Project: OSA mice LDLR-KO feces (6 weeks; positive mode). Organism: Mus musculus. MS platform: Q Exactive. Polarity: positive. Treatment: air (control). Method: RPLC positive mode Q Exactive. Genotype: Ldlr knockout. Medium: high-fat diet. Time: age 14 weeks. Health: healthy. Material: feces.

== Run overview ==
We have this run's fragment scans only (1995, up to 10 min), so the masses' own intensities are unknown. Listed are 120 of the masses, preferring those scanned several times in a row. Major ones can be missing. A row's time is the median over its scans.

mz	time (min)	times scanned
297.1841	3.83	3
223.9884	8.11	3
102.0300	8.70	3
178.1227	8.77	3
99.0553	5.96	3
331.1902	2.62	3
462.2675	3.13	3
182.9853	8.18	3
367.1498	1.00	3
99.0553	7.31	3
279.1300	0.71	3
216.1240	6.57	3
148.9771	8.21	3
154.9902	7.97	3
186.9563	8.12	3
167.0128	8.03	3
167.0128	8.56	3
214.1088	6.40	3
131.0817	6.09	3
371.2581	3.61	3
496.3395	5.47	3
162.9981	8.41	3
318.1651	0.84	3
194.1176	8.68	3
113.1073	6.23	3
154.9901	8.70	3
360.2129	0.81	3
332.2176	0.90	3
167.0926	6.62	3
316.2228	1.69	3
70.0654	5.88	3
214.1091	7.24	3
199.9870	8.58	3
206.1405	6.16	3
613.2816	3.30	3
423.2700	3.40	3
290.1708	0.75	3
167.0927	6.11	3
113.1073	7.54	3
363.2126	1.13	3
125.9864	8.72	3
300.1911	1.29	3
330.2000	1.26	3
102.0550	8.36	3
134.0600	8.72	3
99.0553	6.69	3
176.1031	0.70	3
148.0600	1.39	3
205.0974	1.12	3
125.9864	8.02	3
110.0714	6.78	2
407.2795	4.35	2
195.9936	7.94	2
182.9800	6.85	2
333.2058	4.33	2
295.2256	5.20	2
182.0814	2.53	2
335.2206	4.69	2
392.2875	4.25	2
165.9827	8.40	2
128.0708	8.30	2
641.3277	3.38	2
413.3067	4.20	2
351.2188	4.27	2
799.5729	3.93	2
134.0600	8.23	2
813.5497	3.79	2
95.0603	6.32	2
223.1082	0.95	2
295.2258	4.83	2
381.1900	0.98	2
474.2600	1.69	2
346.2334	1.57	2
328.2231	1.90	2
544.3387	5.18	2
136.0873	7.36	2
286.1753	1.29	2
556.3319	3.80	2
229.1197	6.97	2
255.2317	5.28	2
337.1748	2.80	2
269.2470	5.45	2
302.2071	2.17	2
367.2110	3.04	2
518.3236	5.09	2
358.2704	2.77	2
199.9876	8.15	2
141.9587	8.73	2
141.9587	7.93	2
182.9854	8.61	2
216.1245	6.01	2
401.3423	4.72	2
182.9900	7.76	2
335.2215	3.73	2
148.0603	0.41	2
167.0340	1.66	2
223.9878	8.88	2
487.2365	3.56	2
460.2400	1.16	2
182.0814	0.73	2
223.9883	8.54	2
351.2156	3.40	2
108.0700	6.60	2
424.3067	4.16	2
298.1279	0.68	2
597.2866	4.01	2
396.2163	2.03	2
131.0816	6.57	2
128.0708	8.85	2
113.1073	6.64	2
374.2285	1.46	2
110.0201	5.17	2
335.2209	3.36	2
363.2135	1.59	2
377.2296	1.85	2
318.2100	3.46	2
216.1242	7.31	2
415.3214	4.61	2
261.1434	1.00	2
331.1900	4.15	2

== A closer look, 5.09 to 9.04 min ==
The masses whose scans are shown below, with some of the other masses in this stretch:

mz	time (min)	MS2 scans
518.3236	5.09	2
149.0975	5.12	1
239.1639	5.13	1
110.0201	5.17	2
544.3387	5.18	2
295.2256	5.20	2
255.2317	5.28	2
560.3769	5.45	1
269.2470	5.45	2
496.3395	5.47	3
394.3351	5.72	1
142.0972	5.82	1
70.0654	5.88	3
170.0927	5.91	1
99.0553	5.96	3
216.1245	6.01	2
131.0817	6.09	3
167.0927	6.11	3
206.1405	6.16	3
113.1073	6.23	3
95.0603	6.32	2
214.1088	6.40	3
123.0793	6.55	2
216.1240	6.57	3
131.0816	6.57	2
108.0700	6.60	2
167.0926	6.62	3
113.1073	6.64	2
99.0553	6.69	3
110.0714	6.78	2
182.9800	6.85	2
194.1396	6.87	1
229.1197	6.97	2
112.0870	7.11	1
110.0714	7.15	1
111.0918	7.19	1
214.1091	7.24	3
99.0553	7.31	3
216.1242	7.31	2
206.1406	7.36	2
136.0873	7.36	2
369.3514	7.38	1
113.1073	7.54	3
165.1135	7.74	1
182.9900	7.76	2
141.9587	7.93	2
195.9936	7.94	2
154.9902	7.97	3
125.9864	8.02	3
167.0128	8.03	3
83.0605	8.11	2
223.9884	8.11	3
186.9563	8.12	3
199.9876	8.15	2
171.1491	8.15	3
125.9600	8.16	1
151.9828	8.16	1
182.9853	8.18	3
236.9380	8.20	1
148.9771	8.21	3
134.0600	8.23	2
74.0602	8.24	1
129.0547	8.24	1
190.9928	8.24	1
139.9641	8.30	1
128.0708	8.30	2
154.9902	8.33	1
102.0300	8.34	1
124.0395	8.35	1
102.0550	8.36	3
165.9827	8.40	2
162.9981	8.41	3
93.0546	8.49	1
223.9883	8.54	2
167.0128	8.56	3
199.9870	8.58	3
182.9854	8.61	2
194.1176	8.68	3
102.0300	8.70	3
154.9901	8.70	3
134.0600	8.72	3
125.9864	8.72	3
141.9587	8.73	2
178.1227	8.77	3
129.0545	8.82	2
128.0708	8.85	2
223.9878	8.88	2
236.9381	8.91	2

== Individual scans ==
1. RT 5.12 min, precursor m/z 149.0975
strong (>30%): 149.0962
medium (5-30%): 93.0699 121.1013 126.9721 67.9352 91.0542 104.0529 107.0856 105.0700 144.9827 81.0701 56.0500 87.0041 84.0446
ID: Small ions: 121.1013 C9H13+, 107.0856 C8H11+, 105.0700 C8H9+, 93.0699 C7H9+, 91.0542 C7H7+, 81.0701 C6H9+. Often a marker: 91.0542 (benzyl or tropylium); isomers are possible.

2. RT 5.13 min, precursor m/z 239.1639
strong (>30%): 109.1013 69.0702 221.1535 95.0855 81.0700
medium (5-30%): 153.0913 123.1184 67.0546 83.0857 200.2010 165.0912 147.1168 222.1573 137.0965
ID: The ion is C14H23O3+. Confidence 1.00.
Peaks: 67.0546: C5H7+ | 69.0702: C5H9+ | 81.0700: C6H9+ | 83.0857: C6H11+ | 95.0855: C7H11+ | 109.1013: C8H13+ | 137.0965: C9H13O+ | 147.1168: C11H15+ (loss of C3H8O3) | 153.0913: C9H13O2+ (loss of C5H10O) | 165.0912: C10H13O2+ (loss of C4H10O) | 221.1535: C14H21O2+ (loss of H2O)

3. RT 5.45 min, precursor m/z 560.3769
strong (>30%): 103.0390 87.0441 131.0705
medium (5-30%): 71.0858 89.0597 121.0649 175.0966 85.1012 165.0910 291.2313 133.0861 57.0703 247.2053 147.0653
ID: Tentatively CCCCCCCCCc1ccc(OCCOCCOCCOCCOCCOCCOCC(=O)O)cc1 or a related isomer (C29H50O9, [M+NH4]+). Confidence 0.52.
Peaks: 57.0703: C4H9+ | 71.0858: C5H11+ | 85.1012: C6H13+ | 87.0441: C4H7O2+ | 89.0597: C4H9O2+ | 103.0390: C4H7O3+ | 121.0649: C8H9O+ | 131.0705: C6H11O3+ | 133.0861: C6H13O3+ | 147.0653: C6H11O4+ | 165.0910: C10H13O2+ | 175.0966: C8H15O4+ | 247.2053: C17H27O+ | 291.2313: C19H31O2+
Candidates for C29H50O9 [M+NH4]+, with the chance of each: 36% CCCCCCCCCc1ccc(OCCOCCOCCOCCOCCOCCOCC(=O)O)cc1 | 8% CCC(C)CCC(CC)c1ccc(OCCOCCOCCOCCOCCOCCOCC(=O)O)cc1 | 56% none of these

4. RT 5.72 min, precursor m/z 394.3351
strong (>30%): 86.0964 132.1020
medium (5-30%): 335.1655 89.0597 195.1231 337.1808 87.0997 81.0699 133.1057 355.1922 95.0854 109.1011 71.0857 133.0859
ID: Tentatively the lipid FA 18:2 amide of leucine (C24H43NO3, [M+H]+). Confidence 0.66.
Peaks: 71.0857: C5H11+ | 81.0699: C6H9+ | 86.0964: C5H12N+ | 95.0854: C7H11+ | 109.1011: C8H13+ | 132.1020: C6H14NO2+

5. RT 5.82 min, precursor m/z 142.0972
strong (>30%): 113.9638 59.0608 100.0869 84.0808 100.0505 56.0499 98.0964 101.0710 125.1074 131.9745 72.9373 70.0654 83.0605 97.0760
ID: The ion is C6H12N3O+. Confidence 0.98.
Peaks: 56.0499: C3H6N+ (loss of C3H6N2O) | 59.0608: C2H7N2+ (loss of C4H5NO) | 70.0654: C4H8N+ (loss of C2H4N2O) | 83.0605: C4H7N2+ (loss of C2H5NO) | 84.0808: C5H10N+ (loss of CH2N2O) | 97.0760: C5H9N2+ (loss of CH3NO) | 100.0505: C3H6N3O+ (loss of C3H6) | 100.0869: C4H10N3+ (loss of C2H2O) | 101.0710: C4H9N2O+ (loss of C2H3N)

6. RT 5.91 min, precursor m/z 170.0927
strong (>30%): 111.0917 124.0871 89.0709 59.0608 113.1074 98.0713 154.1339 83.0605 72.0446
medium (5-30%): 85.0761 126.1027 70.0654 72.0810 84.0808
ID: Ion C7H12N3O2+, likely [M+H]+ of C7H11N3O2; structure open. Confidence 0.78.
Peaks: 59.0608: C2H7N2+ | 70.0654: C4H8N+ | 72.0446: C3H6NO+ (loss of C4H6N2O) | 72.0810: C4H10N+ (loss of C3H2N2O2) | 83.0605: C4H7N2+ (loss of C3H5NO2) | 84.0808: C5H10N+ (loss of C2H2N2O2) | 85.0761: C4H9N2+ (loss of C3H3NO2) | 89.0709: C3H9N2O+ (loss of C4H3NO) | 98.0713: C4H8N3+ (loss of C3H4O2) | 111.0917: C6H11N2+ (loss of CHNO2) | 124.0871: C6H10N3+ (loss of CH2O2) | 126.1027: C6H12N3+ (loss of CO2)
Candidates, with the chance of each: 6% 1-Methyl-L-histidine, Cn1cnc(CC(N)C(=O)O)c1 as [M+H]+ | 6% 3-methylhistidine, C[n+]1c[nH]cc1CC(N)C(=O)O as [M+H]+ | 4% 2-(1H-imidazol-5-ylmethylamino)propanoic acid, CC(NCc1cnc[nH]1)C(=O)O as [M+H]+ | 84% none of these

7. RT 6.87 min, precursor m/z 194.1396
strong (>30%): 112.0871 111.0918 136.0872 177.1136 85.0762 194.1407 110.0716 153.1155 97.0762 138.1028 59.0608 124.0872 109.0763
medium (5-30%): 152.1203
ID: The ion is C9H16N5+. Confidence 0.99.
Peaks: 59.0608: C2H7N2+ | 85.0762: C4H9N2+ | 97.0762: C5H9N2+ (loss of C4H7N3) | 109.0763: C6H9N2+ (loss of C3H7N3) | 110.0716: C5H8N3+ (loss of C4H8N2) | 111.0918: C6H11N2+ (loss of C3H5N3) | 112.0871: C5H10N3+ (loss of C4H6N2) | 124.0872: C6H10N3+ (loss of C3H6N2) | 136.0872: C7H10N3+ (loss of C2H6N2) | 138.1028: C7H12N3+ (loss of C2H4N2) | 194.1407: precursor

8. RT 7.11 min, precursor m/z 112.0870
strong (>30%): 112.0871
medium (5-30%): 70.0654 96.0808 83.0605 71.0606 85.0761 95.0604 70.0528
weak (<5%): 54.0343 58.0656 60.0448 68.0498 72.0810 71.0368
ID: The ion is C5H10N3+. Confidence 1.00.
Peaks: 54.0343: C3H4N+ (loss of C2H6N2) | 58.0656: C3H8N+ (loss of C2H2N2) | 68.0498: C4H6N+ (loss of CH4N2) | 70.0654: C4H8N+ (loss of CH2N2) | 71.0606: C3H7N2+ (loss of C2H3N) | 72.0810: C4H10N+ (loss of CN2) | 83.0605: C4H7N2+ (loss of CH3N) | 85.0761: C4H9N2+ (loss of HCN) | 95.0604: C5H7N2+ (loss of NH3) | 112.0871: precursor

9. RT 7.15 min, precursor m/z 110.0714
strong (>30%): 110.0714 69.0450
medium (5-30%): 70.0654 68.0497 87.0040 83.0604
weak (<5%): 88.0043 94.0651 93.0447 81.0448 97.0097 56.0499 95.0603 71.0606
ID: The ion is C5H8N3+. Confidence 1.00.
Peaks: 56.0499: C3H6N+ (loss of C2H2N2) | 68.0497: C4H6N+ (loss of CH2N2) | 69.0450: C3H5N2+ (loss of C2H3N) | 70.0654: C4H8N+ (loss of CN2) | 71.0606: C3H7N2+ (loss of C2HN) | 81.0448: C4H5N2+ (loss of CH3N) | 83.0604: C4H7N2+ (loss of HCN) | 93.0447: C5H5N2+ (loss of NH3) | 110.0714: precursor

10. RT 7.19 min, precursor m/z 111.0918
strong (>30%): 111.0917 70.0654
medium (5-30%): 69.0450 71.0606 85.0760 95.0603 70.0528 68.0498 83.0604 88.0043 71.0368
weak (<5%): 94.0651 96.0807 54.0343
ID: The ion is C6H11N2+. Confidence 1.00.
Peaks: 54.0343: C3H4N+ (loss of C3H7N) | 68.0498: C4H6N+ (loss of C2H5N) | 69.0450: C3H5N2+ (loss of C3H6) | 70.0654: C4H8N+ (loss of C2H3N) | 71.0606: C3H7N2+ (loss of C3H4) | 83.0604: C4H7N2+ (loss of C2H4) | 85.0760: C4H9N2+ (loss of C2H2) | 94.0651: C6H8N+ (loss of NH3) | 95.0603: C5H7N2+ (loss of CH4) | 111.0917: precursor

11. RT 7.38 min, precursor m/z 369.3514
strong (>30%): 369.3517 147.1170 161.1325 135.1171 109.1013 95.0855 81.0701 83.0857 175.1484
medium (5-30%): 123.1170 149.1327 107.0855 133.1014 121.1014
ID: The ion is C27H45+. Confidence 1.00.
Peaks: 81.0701: C6H9+ | 83.0857: C6H11+ | 95.0855: C7H11+ | 107.0855: C8H11+ | 109.1013: C8H13+ | 121.1014: C9H13+ | 123.1170: C9H15+ | 133.1014: C10H13+ | 135.1171: C10H15+ | 147.1170: C11H15+ | 149.1327: C11H17+ | 161.1325: C12H17+ | 175.1484: C13H19+ | 369.3517: precursor

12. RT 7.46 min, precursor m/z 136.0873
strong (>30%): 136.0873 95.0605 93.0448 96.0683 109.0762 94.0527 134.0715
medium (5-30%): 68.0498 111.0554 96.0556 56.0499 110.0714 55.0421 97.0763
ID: The ion is C7H10N3+. Confidence 0.94.
Peaks: 56.0499: C3H6N+ (loss of C4H4N2) | 68.0498: C4H6N+ (loss of C3H4N2) | 93.0448: C5H5N2+ (loss of C2H5N) | 94.0527: C5H6N2+• | 95.0605: C5H7N2+ (loss of C2H3N) | 96.0556: C4H6N3+ (loss of C3H4) | 97.0763: C5H9N2+ (loss of C2HN) | 109.0762: C6H9N2+ (loss of HCN) | 110.0714: C5H8N3+ (loss of C2H2) | 136.0873: precursor

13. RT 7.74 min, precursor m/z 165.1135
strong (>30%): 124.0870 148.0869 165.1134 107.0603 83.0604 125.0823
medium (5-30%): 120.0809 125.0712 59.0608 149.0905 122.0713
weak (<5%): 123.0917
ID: The ion is C8H13N4+. Confidence 1.00.
Peaks: 59.0608: C2H7N2+ | 83.0604: C4H7N2+ (loss of C4H6N2) | 107.0603: C6H7N2+ (loss of C2H6N2) | 122.0713: C6H8N3+ (loss of C2H5N) | 123.0917: C7H11N2+ (loss of CH2N2) | 124.0870: C6H10N3+ (loss of C2H3N) | 125.0823: C5H9N4+ (loss of C3H4) | 148.0869: C8H10N3+ (loss of NH3) | 165.1134: precursor

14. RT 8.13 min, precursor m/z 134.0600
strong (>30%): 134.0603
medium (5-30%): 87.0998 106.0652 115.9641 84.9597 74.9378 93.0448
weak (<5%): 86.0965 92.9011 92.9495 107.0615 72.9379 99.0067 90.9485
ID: Tentative composition C8H8NO+. The call may need more than this one scan.

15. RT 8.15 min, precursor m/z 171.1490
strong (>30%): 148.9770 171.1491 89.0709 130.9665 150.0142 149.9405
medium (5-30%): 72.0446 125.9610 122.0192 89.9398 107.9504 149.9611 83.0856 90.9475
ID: Tentative composition C9H19N2O+. A better scan would help confirm this. Much of the strong signal is not assigned to this ion.

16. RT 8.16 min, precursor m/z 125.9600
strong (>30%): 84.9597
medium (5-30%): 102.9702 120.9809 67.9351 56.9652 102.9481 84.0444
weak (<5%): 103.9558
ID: Reads as inorganic or metal-containing ion. Confidence 0.80.

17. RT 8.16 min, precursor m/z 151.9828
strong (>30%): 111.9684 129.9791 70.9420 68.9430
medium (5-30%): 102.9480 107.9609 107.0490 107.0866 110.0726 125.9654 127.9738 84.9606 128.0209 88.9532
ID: Reads as inorganic or metal-containing ion. Confidence 0.80.

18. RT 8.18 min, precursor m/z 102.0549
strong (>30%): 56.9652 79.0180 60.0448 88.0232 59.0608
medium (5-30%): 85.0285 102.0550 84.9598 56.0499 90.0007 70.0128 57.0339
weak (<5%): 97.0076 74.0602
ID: Tentative composition C4H8NO2+. Much of the strong signal is not assigned to this ion.

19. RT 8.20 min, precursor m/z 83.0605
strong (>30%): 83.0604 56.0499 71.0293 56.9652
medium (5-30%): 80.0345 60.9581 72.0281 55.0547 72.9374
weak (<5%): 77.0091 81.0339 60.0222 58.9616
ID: Tentative composition C4H7N2+. Another ion of the same compound would help confirm this.

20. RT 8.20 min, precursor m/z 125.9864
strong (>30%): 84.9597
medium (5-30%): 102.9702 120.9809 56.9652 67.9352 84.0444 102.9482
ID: Likely calcium adduct ion: CaC3H4NO2+. Confidence 0.65.

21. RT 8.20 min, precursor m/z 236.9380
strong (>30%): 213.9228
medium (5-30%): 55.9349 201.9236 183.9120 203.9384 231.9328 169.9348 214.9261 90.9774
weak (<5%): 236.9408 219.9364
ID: Reads as inorganic or metal-containing ion. Confidence 0.80.

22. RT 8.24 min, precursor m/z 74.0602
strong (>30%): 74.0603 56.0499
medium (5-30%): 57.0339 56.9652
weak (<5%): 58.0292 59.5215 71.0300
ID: Ion C3H8NO+, likely [M+H]+ of C3H7NO; structure open. Confidence 0.99.
Peaks: 56.0499: C3H6N+ (loss of H2O) | 57.0339: C3H5O+ (loss of NH3) | 58.0292: C2H4NO+ (loss of CH4) | 74.0603: precursor
Candidates for C3H7NO [M+H]+, with the chance of each: 28% Aminoacetone, CC(=O)CN | 4% Propanamide, CCC(N)=O | 3% 3-Aminopropanal, NCCC=O | 65% none of these

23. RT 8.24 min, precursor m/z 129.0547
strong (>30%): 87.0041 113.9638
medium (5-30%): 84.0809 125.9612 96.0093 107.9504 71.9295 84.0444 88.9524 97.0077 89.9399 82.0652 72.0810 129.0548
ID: Small ions: 84.0444 C4H6NO+.

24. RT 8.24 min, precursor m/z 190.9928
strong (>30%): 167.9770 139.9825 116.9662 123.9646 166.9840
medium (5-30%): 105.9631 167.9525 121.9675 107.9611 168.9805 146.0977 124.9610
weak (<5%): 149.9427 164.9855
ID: Reads as inorganic or metal-containing ion. Confidence 0.80.

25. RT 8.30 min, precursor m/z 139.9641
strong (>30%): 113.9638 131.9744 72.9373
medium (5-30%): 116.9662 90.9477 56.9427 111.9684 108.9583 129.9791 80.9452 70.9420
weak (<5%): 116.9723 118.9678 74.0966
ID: Reads as inorganic or metal-containing ion. Confidence 0.80.

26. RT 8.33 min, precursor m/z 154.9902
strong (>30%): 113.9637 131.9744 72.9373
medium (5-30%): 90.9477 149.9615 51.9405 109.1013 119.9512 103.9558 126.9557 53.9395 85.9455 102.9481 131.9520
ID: Reads as inorganic or metal-containing ion. Confidence 0.80.

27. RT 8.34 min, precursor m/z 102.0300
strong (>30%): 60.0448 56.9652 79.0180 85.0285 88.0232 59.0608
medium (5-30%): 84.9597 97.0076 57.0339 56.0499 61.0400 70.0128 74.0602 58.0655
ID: Small ions: 85.0285 C4H5O2+, 57.0339 C3H5O+.

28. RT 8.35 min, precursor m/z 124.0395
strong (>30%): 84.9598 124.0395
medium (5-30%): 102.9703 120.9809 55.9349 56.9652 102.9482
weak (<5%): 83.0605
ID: Tentative composition C6H6NO2+. The call may need more than this one scan. Much of the strong signal is not assigned to this ion.

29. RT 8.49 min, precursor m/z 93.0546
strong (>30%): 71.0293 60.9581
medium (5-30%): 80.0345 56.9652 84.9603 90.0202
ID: The ion is C3H9O3+. Much of the strong signal is not assigned to this ion.

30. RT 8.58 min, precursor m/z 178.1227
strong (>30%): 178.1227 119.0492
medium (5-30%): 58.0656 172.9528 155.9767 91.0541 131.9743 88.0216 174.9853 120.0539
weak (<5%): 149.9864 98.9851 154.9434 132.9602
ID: The ion is C11H16NO+. Confidence 0.99.
Peaks: 58.0656: C3H8N+ | 91.0541: C7H7+ (loss of C4H9NO) | 119.0492: C8H7O+ (loss of C3H9N) | 178.1227: precursor

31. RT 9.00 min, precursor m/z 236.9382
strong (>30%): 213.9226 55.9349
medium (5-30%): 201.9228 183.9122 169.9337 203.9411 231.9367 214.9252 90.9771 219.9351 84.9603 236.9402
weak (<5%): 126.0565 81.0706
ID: Reads as inorganic or metal-containing ion. Confidence 0.80.

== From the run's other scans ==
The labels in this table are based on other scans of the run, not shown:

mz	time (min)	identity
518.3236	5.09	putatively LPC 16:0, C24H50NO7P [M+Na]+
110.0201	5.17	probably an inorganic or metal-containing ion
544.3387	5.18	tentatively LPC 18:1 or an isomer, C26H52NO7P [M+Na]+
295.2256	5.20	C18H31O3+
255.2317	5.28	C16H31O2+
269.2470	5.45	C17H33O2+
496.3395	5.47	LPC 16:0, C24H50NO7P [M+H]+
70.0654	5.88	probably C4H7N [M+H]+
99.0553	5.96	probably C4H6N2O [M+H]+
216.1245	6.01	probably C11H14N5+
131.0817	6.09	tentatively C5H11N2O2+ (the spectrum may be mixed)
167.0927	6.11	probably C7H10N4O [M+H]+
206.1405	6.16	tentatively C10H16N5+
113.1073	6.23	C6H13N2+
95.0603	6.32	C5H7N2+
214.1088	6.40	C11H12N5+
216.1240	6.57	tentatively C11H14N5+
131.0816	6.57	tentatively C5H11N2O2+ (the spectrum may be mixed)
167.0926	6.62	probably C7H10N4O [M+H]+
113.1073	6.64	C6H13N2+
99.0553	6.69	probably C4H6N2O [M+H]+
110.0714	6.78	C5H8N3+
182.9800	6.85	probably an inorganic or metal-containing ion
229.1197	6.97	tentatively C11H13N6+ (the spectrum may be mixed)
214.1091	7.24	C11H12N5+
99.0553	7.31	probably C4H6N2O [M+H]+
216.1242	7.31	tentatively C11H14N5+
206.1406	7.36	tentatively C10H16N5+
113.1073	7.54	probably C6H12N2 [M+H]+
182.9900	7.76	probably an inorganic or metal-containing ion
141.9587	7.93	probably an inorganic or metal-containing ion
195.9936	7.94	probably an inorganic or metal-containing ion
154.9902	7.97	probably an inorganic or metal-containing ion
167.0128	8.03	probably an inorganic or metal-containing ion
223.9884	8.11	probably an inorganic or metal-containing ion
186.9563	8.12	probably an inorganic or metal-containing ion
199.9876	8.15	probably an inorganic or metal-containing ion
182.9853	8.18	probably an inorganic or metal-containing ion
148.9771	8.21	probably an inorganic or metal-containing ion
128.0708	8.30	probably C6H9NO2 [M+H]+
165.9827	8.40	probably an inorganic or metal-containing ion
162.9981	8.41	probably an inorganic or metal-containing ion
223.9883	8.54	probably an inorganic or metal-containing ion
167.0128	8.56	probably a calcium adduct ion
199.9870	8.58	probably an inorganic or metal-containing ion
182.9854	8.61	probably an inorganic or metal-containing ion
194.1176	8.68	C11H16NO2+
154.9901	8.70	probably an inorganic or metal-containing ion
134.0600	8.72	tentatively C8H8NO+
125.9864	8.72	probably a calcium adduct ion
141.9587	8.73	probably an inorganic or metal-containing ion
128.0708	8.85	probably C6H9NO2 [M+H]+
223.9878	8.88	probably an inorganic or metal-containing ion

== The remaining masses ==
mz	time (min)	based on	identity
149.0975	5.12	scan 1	unassigned
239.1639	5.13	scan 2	C14H23O3+
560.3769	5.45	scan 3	tentatively CCCCCCCCCc1ccc(OCCOCCOCCOCCOCCOCCOCC(=O)O)cc1 or an isomer, C29H50O9 [M+NH4]+, usually a lab contaminant
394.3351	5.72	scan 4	tentatively FA 18:2 amide of leucine, C24H43NO3 [M+H]+
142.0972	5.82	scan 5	C6H12N3O+
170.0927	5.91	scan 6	probably C7H11N3O2 [M+H]+
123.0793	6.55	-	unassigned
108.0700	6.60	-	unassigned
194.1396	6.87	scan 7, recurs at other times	C9H16N5+ (perhaps background, or a peak's tail)
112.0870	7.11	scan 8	C5H10N3+
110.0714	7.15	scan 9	C5H8N3+
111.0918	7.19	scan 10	C6H11N2+
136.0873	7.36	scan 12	C7H10N3+
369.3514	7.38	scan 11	C27H45+
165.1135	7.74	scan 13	C8H13N4+
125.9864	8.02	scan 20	probably a calcium adduct ion
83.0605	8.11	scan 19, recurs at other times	tentatively C4H7N2+ (perhaps background, or a peak's tail)
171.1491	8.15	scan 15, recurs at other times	tentatively C9H19N2O+ (the spectrum may be mixed) (perhaps background, or a peak's tail)
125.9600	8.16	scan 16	probably an inorganic or metal-containing ion
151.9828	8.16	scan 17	probably an inorganic or metal-containing ion
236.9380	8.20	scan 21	probably an inorganic or metal-containing ion
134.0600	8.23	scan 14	tentatively C8H8NO+
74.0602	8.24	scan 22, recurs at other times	probably C3H7NO [M+H]+ (perhaps background, or a peak's tail)
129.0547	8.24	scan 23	unassigned
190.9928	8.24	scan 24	probably an inorganic or metal-containing ion
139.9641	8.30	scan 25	probably an inorganic or metal-containing ion
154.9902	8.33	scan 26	probably an inorganic or metal-containing ion
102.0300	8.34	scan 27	unassigned
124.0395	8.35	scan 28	tentatively C6H6NO2+ (the spectrum may be mixed)
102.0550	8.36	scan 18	tentatively C4H8NO2+ (the spectrum may be mixed)
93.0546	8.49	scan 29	probably C3H9O3+ (the spectrum may be mixed)
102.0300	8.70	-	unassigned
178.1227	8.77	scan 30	C11H16NO+
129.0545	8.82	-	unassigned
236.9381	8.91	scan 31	probably an inorganic or metal-containing ion